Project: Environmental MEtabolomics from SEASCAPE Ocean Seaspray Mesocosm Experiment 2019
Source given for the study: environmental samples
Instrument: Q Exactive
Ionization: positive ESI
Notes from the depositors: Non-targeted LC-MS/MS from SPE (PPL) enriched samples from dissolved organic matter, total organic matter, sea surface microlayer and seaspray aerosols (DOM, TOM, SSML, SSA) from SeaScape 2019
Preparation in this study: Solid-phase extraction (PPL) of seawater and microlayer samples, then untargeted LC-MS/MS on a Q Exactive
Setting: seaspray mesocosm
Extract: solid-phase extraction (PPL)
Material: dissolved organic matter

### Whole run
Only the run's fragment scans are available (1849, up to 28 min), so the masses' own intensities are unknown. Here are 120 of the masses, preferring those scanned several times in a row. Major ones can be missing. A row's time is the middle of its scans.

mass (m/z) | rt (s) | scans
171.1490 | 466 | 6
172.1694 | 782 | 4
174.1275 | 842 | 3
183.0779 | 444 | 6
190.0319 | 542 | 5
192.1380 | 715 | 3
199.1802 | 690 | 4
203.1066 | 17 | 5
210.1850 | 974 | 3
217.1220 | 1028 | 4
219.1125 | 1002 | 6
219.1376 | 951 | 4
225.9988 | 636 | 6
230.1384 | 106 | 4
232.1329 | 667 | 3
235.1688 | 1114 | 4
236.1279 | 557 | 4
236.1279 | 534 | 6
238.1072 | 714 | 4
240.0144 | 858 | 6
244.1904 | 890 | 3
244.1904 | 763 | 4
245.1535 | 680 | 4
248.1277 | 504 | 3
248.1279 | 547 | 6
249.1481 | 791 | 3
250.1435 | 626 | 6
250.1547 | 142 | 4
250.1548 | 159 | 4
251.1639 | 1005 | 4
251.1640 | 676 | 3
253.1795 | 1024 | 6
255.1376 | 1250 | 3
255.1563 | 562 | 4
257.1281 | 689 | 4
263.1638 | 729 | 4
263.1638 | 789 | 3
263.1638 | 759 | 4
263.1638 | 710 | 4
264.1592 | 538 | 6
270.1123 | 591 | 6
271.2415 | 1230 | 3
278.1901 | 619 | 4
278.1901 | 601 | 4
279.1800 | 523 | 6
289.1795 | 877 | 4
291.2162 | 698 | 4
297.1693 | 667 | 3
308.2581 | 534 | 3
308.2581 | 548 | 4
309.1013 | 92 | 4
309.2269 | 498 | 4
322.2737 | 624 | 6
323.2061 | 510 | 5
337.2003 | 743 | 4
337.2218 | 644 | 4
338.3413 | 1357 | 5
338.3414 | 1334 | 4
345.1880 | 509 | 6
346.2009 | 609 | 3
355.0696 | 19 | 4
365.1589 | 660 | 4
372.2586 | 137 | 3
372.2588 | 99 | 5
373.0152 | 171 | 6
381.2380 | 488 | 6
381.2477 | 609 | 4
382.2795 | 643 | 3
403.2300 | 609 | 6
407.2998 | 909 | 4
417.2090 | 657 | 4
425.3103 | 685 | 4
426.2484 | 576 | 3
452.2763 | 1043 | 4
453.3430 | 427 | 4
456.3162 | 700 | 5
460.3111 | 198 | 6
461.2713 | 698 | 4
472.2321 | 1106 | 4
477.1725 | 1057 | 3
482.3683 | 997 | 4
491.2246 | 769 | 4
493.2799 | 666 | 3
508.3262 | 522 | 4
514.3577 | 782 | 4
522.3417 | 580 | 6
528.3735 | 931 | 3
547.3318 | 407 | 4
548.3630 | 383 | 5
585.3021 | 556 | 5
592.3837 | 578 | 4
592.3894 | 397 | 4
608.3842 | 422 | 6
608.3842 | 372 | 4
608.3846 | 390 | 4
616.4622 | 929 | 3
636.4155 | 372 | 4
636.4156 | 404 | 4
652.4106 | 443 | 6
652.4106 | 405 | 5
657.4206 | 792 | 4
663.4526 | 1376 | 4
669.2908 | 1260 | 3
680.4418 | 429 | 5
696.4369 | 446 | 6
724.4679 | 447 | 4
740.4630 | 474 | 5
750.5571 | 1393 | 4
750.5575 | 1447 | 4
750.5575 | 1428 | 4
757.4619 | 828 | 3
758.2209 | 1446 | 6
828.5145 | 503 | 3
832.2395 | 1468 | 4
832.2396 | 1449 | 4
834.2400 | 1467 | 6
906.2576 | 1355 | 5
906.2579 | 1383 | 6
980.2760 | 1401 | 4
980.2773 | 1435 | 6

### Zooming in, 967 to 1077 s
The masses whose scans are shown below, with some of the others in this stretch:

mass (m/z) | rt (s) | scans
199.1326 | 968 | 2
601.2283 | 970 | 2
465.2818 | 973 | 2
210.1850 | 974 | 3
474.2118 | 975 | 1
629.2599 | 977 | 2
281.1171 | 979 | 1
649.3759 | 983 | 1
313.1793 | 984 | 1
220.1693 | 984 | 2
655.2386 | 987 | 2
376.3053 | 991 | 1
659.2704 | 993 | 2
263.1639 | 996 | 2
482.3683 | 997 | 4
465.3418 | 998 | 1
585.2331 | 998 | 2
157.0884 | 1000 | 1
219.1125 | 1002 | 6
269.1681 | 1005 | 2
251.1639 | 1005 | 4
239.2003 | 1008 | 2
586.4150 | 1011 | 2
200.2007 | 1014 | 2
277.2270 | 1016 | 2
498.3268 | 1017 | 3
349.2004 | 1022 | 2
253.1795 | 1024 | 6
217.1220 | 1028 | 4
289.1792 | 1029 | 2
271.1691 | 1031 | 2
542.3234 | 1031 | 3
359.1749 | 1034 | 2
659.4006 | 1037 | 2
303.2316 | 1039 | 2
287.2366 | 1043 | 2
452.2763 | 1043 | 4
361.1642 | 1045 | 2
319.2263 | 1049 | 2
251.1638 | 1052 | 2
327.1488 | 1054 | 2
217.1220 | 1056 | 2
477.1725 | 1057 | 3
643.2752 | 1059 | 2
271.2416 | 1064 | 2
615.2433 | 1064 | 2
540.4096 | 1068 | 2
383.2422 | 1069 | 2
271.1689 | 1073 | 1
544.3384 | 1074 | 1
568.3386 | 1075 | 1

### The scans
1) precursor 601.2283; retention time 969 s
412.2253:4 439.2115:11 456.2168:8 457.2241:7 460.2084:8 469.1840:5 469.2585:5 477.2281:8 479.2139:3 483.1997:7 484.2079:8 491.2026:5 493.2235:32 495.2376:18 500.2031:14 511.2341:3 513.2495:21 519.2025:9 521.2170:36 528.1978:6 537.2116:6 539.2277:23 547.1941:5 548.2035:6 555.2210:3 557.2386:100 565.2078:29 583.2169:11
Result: Likely formula C32H32N4O8 ([M+H]+, ion C32H33N4O8+).
Peak assignments:
- m/z 456.2168 C29H30NO4+
- m/z 469.1840 C26H29O8+
- m/z 469.2585 C29H33N4O2+
- m/z 477.2281 C30H29N4O2+
- m/z 493.2235 C30H29N4O3+
- m/z 495.2376 C30H31N4O3+
- m/z 513.2495 C30H33N4O4+ (loss of C2O4)
- m/z 519.2025 C31H27N4O4+
- m/z 537.2116 C31H29N4O5+ (loss of CH2O2 + H2O)
- m/z 539.2277 C31H31N4O5+ (loss of CH2O3)
- m/z 557.2386 C31H33N4O6+ (loss of CO2)
- m/z 565.2078 C32H29N4O6+ (loss of 2 H2O)
- m/z 583.2169 C32H31N4O7+ (loss of H2O)

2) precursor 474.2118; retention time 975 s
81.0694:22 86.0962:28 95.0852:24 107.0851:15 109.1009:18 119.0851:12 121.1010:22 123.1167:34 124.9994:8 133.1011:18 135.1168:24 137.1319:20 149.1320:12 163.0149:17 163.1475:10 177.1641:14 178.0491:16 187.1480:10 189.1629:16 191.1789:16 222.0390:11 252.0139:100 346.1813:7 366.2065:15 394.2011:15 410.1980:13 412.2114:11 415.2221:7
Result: Likely formula C25H31NO8 ([M+H]+, ion C25H32NO8+). Class: Naphthopyrans.
Peak assignments:
- m/z 81.0694 C6H9+
- m/z 86.0962 C5H12N+
- m/z 95.0852 C7H11+
- m/z 107.0851 C8H11+
- m/z 109.1009 C8H13+
- m/z 119.0851 C9H11+
- m/z 121.1010 C9H13+
- m/z 123.1167 C9H15+
- m/z 133.1011 C10H13+
- m/z 135.1168 C10H15+
- m/z 137.1319 C10H17+
- m/z 149.1320 C11H17+
- m/z 163.1475 C12H19+
- m/z 177.1641 C13H21+
- m/z 178.0491 C9H8NO3+
- m/z 187.1480 C14H19+
- m/z 189.1629 C14H21+
- m/z 191.1789 C14H23+
- m/z 222.0390 C10H8NO5+
- m/z 252.0139 C10H6NO7+
- m/z 366.2065 C23H28NO3+
- m/z 394.2011 C24H28NO4+ (loss of CH4O4)
- m/z 412.2114 C24H30NO5+ (loss of CH2O3)

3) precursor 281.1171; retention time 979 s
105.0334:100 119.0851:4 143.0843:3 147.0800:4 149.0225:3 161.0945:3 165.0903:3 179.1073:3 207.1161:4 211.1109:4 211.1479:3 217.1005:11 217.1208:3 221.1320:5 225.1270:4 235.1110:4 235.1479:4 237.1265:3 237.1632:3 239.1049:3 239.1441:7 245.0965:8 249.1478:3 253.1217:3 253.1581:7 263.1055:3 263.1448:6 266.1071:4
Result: Likely formula C18H16O3 ([M+H]+, ion C18H17O3+).
Peak assignments:
- m/z 105.0334 C7H5O+
- m/z 207.1161 C16H15+ (loss of C2H2O3)
- m/z 211.1109 C15H15O+ (loss of C3H2O2)
- m/z 217.1005 C17H13+ (loss of CH2O2 + H2O)
- m/z 235.1110 C17H15O+ (loss of CH2O2)
- m/z 245.0965 C18H13O+ (loss of 2 H2O)

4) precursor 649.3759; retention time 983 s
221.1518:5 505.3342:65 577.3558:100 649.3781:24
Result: Likely formula C30H58O13 ([M+Na]+, ion C30H58NaO13+). Another ion of the same compound would help confirm this.
Peak assignments:
- m/z 505.3342 C24H50NaO9+
- m/z 649.3781 C30H58NaO13+ (precursor)

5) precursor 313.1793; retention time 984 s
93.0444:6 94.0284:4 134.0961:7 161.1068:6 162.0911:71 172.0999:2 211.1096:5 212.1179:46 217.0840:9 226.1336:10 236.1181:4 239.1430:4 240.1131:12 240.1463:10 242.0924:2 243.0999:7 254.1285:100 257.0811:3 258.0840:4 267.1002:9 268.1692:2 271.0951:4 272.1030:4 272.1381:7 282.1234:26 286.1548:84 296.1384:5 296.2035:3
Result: Ion formula C20H25O3+; adduct and structure open. A better scan would help confirm this.

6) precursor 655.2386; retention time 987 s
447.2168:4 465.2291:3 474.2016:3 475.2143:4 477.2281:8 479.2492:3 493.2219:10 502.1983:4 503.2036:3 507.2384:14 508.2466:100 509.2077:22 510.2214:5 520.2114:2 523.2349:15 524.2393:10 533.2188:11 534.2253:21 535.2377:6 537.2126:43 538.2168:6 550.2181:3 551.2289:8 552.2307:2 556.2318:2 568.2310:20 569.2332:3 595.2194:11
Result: Candidate ion formulas, none certain: C35H35N4O9+ 0.10.

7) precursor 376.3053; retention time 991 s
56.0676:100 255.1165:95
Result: Ion formula C20H42NO5+; adduct and structure open. A better scan would help confirm this.

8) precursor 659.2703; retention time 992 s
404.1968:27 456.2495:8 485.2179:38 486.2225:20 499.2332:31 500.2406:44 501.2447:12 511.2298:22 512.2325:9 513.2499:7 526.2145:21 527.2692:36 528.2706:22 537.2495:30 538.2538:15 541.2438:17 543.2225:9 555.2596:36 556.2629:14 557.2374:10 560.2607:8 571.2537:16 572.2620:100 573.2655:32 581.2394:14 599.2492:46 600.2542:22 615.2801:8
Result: Likely formula C35H38N4O9 ([M+H]+, ion C35H39N4O9+).
Peak assignments:
- m/z 404.1968 C24H26N3O3+
- m/z 485.2179 C28H29N4O4+
- m/z 486.2225 C25H32N3O7+
- m/z 499.2332 C29H31N4O4+
- m/z 511.2298 C27H33N3O7+•
- m/z 528.2706 C31H36N4O4+•
- m/z 537.2495 C32H33N4O4+
- m/z 541.2438 C31H33N4O5+
- m/z 543.2225 C30H31N4O6+
- m/z 555.2596 C32H35N4O5+
- m/z 557.2374 C31H33N4O6+
- m/z 571.2537 C32H35N4O6+ (loss of C3H4O3)
- m/z 581.2394 C33H33N4O6+ (loss of C2H6O3)
- m/z 599.2492 C33H35N4O7+ (loss of C2H4O2)
- m/z 615.2801 C34H39N4O7+ (loss of CO2)

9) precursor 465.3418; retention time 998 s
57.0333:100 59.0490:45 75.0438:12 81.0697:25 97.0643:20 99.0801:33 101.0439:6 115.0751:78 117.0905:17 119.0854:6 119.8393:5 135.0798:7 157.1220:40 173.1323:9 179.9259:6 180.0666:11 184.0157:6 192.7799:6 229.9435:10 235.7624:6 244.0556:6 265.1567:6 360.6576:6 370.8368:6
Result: Likely formula C24H48O8 ([M+H]+, ion C24H49O8+). Class: Organooxygen compounds.
Peak assignments:
- m/z 57.0333 C3H5O+
- m/z 59.0490 C3H7O+
- m/z 75.0438 C3H7O2+
- m/z 81.0697 C6H9+
- m/z 97.0643 C6H9O+
- m/z 99.0801 C6H11O+
- m/z 115.0751 C6H11O2+
- m/z 117.0905 C6H13O2+
- m/z 119.0854 C9H11+
- m/z 135.0798 C9H11O+
- m/z 157.1220 C9H17O2+
- m/z 173.1323 C13H17+
Possible structures (probability):
- C=CCOCC(C)OCC(C)OCC(C)OCC(C)OCC(C)OCC(C)OCC(C)O as [M+H]+ (in silico) 0.16
- PPG (8), CC(O)COC(C)COC(C)COC(C)COC(C)COC(C)COC(C)COC(C)CO as [M+H-H2O]+ 0.10
- something else 0.74

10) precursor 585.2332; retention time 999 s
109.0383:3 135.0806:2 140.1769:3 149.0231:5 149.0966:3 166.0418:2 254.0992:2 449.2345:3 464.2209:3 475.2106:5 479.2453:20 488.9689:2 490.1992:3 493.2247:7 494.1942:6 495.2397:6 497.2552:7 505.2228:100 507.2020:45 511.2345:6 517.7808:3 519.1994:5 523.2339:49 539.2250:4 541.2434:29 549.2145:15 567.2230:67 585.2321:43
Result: Tentative composition C32H33N4O7+.
Peak assignments:
- m/z 149.0231 C8H5O3+
- m/z 494.1942 C31H28NO5+ (loss of CH5N3O2)
- m/z 497.2552 C30H33N4O3+ (loss of C2O4)
- m/z 505.2228 C31H29N4O3+ (loss of CH4O4)
- m/z 507.2020 C30H27N4O4+ (loss of C2H6O3)
- m/z 523.2339 C31H31N4O4+ (loss of CH2O3)
- m/z 541.2434 C31H33N4O5+ (loss of CO2)
- m/z 567.2230 C32H31N4O6+ (loss of H2O)
- m/z 585.2321 C32H33N4O7+ (precursor)

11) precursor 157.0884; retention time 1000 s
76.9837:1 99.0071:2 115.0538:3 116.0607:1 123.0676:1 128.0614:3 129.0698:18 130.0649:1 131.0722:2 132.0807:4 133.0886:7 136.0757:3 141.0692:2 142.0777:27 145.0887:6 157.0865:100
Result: Low-mass fragments fit 141.0692 C11H9+, 129.0698 C10H9+, 115.0538 C9H7+.

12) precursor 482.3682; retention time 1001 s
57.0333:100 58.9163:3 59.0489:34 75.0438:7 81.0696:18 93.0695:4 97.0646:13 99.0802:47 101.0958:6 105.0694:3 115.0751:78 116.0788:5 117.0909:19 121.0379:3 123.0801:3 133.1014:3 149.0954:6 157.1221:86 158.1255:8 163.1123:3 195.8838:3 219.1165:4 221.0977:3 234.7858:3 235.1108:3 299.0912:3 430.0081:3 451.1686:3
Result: Comes out with scan 9, and together they fit one molecule, C24H48O8, as [M+H]+ there and [M+NH4]+ here. The ion is then C24H52NO8+.
Peak assignments:
- m/z 57.0333 C3H5O+
- m/z 59.0489 C3H7O+
- m/z 75.0438 C3H7O2+
- m/z 81.0696 C6H9+
- m/z 93.0695 C7H9+
- m/z 97.0646 C6H9O+
- m/z 99.0802 C6H11O+
- m/z 101.0958 C6H13O+
- m/z 115.0751 C6H11O2+
- m/z 117.0909 C6H13O2+
- m/z 149.0954 C10H13O+
- m/z 157.1221 C9H17O2+
Possible structures for C24H48O8 [M+NH4]+ (probability):
- C=CCOCC(C)OCC(C)OCC(C)OCC(C)OCC(C)OCC(C)OCC(C)O (in silico) 0.22
- something else 0.78

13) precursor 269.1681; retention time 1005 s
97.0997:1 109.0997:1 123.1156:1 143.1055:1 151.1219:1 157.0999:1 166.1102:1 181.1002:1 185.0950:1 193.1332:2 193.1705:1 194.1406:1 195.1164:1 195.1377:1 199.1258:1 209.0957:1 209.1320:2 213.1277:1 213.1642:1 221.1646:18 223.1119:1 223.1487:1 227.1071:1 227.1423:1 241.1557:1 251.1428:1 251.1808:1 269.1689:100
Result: Neutral losses: CH4S to 221.1646. Candidate ion formulas, none certain: C14H25N2OS+ 0.24.

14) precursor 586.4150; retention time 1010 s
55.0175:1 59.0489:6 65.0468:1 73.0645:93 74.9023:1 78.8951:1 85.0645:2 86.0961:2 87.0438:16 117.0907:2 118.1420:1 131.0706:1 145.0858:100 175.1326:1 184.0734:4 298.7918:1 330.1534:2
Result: Likely formula C28H56O11 ([M+NH4]+, ion C28H60NO11+).
Peak assignments:
- m/z 59.0489 C3H7O+
- m/z 73.0645 C4H9O+
- m/z 87.0438 C4H7O2+
- m/z 145.0858 C7H13O3+

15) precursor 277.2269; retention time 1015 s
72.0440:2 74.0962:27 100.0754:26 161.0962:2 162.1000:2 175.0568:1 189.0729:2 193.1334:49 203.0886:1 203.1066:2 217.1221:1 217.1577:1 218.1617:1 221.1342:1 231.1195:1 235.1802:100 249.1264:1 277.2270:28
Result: Tentatively 3-[2,6-di(propan-2-yl)phenyl]-1,1-diethylurea, CCN(CC)C(=O)Nc1c(C(C)C)cccc1C(C)C (C17H28N2O, [M+H]+). Class: Benzene and substituted derivatives.
Peak assignments:
- m/z 74.0962 C4H12N+
- m/z 100.0754 C5H10NO+
- m/z 193.1334 C11H17N2O+ (loss of C6H12)
- m/z 235.1802 C14H23N2O+ (loss of C3H6)
- m/z 277.2270 C17H29N2O+ (precursor)
Possible structures for C17H28N2O [M+H]+ (probability):
- 3-[2,6-di(propan-2-yl)phenyl]-1,1-diethylurea, CCN(CC)C(=O)Nc1c(C(C)C)cccc1C(C)C 0.66
- something else 0.34

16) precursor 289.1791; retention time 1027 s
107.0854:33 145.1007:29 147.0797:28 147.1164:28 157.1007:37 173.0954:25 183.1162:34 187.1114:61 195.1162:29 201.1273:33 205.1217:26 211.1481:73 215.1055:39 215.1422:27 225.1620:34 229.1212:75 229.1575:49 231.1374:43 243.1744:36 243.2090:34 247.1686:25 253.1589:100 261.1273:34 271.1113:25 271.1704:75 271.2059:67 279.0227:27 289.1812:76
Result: Likely formula C18H24O3 ([M+H]+, ion C18H25O3+).
Peak assignments:
- m/z 107.0854 C8H11+
- m/z 145.1007 C11H13+
- m/z 147.0797 C10H11O+
- m/z 147.1164 C11H15+
- m/z 157.1007 C12H13+
- m/z 173.0954 C12H13O+
- m/z 183.1162 C14H15+
- m/z 187.1114 C13H15O+
- m/z 195.1162 C15H15+
- m/z 201.1273 C14H17O+ (loss of C4H8O2)
- m/z 205.1217 C13H17O2+ (loss of C5H8O)
- m/z 211.1481 C16H19+ (loss of C2H6O3)
- m/z 215.1055 C14H15O2+ (loss of C4H10O)
- m/z 215.1422 C15H19O+ (loss of C3H6O2)
- m/z 229.1212 C15H17O2+ (loss of C3H8O)
- m/z 229.1575 C16H21O+ (loss of C2H4O2)
- m/z 231.1374 C15H19O2+ (loss of C3H6O)
- m/z 243.1744 C17H23O+ (loss of CH2O2)
- m/z 247.1686 C16H23O2+ (loss of C2H2O)
- m/z 253.1589 C18H21O+ (loss of 2 H2O)
- m/z 289.1812 C18H25O3+ (precursor)
Possible structures for C18H24O3 [M+H]+ (probability):
- Refisolone, CC12CCC3C(CCC4=CC(=O)CCC43O)C1CC1OC12 0.06
- CCC=CCC1C(=O)C=CC1C=C=CCCCCC(=O)O 0.06
- something else 0.88

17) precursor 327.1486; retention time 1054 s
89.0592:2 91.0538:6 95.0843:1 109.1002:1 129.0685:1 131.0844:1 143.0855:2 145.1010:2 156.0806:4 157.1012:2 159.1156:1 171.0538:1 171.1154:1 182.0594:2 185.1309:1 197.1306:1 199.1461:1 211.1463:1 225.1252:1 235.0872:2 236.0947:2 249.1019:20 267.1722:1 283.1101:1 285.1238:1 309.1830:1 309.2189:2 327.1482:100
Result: Neutral losses: C6H6 to 249.1019. Low-mass fragments fit 157.1012 C12H13+, 156.0806 C11H10N+, 145.1010 C11H13+, 143.0855 C11H11+, 91.0538 C7H7+, 89.0592 C4H9O2+. Possible markers: 91.0538 (benzyl or tropylium). Candidate ion formulas, none certain: C22H19N2O+ 0.41.

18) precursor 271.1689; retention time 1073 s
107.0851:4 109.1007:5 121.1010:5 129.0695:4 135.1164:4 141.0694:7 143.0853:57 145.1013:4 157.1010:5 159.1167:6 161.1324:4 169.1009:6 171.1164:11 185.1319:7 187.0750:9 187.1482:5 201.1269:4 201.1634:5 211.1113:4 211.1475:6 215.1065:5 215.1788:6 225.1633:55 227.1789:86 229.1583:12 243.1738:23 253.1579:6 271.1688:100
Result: Ion formula C18H23O2+; adduct and structure open.
Peak assignments:
- m/z 107.0851 C8H11+
- m/z 109.1007 C8H13+
- m/z 121.1010 C9H13+
- m/z 129.0695 C10H9+
- m/z 135.1164 C10H15+
- m/z 141.0694 C11H9+
- m/z 143.0853 C11H11+
- m/z 145.1013 C11H13+
- m/z 157.1010 C12H13+
- m/z 159.1167 C12H15+
- m/z 161.1324 C12H17+
- m/z 169.1009 C13H13+
- m/z 171.1164 C13H15+
- m/z 185.1319 C14H17+ (loss of C4H6O2)
- m/z 187.0750 C12H11O2+ (loss of C6H12)
- m/z 187.1482 C14H19+ (loss of C4H4O2)
- m/z 201.1269 C14H17O+ (loss of C4H6O)
- m/z 201.1634 C15H21+ (loss of C3H2O2)
- m/z 211.1113 C15H15O+ (loss of C3H8O)
- m/z 211.1475 C16H19+ (loss of C2H4O2)
- m/z 215.1065 C14H15O2+ (loss of C4H8)
- m/z 215.1788 C16H23+ (loss of C2O2)
- m/z 225.1633 C17H21+ (loss of CH2O2)
- m/z 227.1789 C17H23+ (loss of CO2)
- m/z 229.1583 C16H21O+ (loss of C2H2O)
- m/z 243.1738 C17H23O+ (loss of CO)
- m/z 253.1579 C18H21O+ (loss of H2O)
- m/z 271.1688 C18H23O2+ (precursor)

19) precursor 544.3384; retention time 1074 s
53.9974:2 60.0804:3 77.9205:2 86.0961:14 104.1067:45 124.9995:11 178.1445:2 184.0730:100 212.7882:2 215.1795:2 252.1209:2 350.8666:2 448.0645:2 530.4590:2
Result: Fragments are those of a lysophosphatidylcholine. Mass fits LPC 20:4, C28H50NO7P, as [M+H]+.
Peak assignments:
- m/z 86.0961 C5H12N+
- m/z 104.1067 C5H14NO+
- m/z 124.9995 C2H6O4P+
- m/z 184.0730 C5H15NO4P+

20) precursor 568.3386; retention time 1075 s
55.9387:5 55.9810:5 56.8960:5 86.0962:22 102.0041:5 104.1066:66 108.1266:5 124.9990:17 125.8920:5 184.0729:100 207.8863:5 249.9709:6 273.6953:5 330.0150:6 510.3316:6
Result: Level 3: LPC 22:6 | C30H50NO7P | [M+H]+.
Peak assignments:
- m/z 86.0962 C5H12N+
- m/z 104.1066 C5H14NO+
- m/z 124.9990 C2H6O4P+
- m/z 184.0729 C5H15NO4P+

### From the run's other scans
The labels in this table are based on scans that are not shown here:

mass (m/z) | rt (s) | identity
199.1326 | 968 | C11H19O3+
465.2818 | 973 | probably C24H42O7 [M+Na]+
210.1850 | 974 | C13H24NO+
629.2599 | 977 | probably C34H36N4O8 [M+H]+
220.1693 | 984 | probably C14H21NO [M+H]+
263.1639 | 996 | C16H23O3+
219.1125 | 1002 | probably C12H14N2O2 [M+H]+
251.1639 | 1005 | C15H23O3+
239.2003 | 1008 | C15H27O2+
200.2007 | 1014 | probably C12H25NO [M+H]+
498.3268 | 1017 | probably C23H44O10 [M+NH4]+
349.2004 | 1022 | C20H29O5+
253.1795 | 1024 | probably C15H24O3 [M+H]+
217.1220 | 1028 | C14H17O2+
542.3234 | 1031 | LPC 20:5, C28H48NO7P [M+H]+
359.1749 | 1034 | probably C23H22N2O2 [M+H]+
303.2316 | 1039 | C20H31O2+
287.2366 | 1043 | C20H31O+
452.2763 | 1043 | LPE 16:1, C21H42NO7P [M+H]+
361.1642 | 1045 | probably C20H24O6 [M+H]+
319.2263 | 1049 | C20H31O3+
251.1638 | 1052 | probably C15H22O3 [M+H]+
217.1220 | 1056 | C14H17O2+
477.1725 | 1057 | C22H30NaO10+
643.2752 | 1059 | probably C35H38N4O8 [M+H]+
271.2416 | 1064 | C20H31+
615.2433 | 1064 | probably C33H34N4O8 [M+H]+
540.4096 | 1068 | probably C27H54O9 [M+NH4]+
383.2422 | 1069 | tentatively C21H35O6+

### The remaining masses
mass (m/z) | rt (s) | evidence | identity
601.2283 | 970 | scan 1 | probably C32H32N4O8 [M+H]+
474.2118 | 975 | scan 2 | probably C25H31NO8 [M+H]+
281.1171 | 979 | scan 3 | probably C18H16O3 [M+H]+
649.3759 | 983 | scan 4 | probably C30H58O13 [M+Na]+
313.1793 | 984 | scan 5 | probably C20H25O3+
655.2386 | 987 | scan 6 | no label
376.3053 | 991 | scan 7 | probably C20H42NO5+
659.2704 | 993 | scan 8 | probably C35H38N4O9 [M+H]+
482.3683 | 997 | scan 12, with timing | probably [M+NH4]+ of the molecule that gives 465.3418 (C24H48O8)
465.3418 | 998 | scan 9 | probably C24H48O8 [M+H]+
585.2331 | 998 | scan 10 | tentatively C32H33N4O7+
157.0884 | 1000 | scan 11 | no label
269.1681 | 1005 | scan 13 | no label
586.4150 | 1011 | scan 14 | probably C28H56O11 [M+NH4]+
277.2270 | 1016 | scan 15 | tentatively 3-[2,6-di(propan-2-yl)phenyl]-1,1-diethylurea, C17H28N2O [M+H]+
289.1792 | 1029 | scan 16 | probably C18H24O3 [M+H]+
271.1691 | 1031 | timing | probably [M+H-H2O]+ of the molecule that gives 289.1792 (C18H24O3)
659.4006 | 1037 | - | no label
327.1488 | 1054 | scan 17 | no label
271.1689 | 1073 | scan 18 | C18H23O2+
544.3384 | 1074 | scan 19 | LPC 20:4, C28H50NO7P [M+H]+
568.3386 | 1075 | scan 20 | LPC 22:6, C30H50NO7P [M+H]+

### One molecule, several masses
- At 998 s, 2 masses probably come from one molecule, C24H48O8: 465.3418 [M+H]+ and 482.3683 [M+NH4]+.
- At 1029 s, 2 masses probably come from one molecule, C18H24O3: 289.1792 [M+H]+ and 271.1691 [M+H-H2O]+.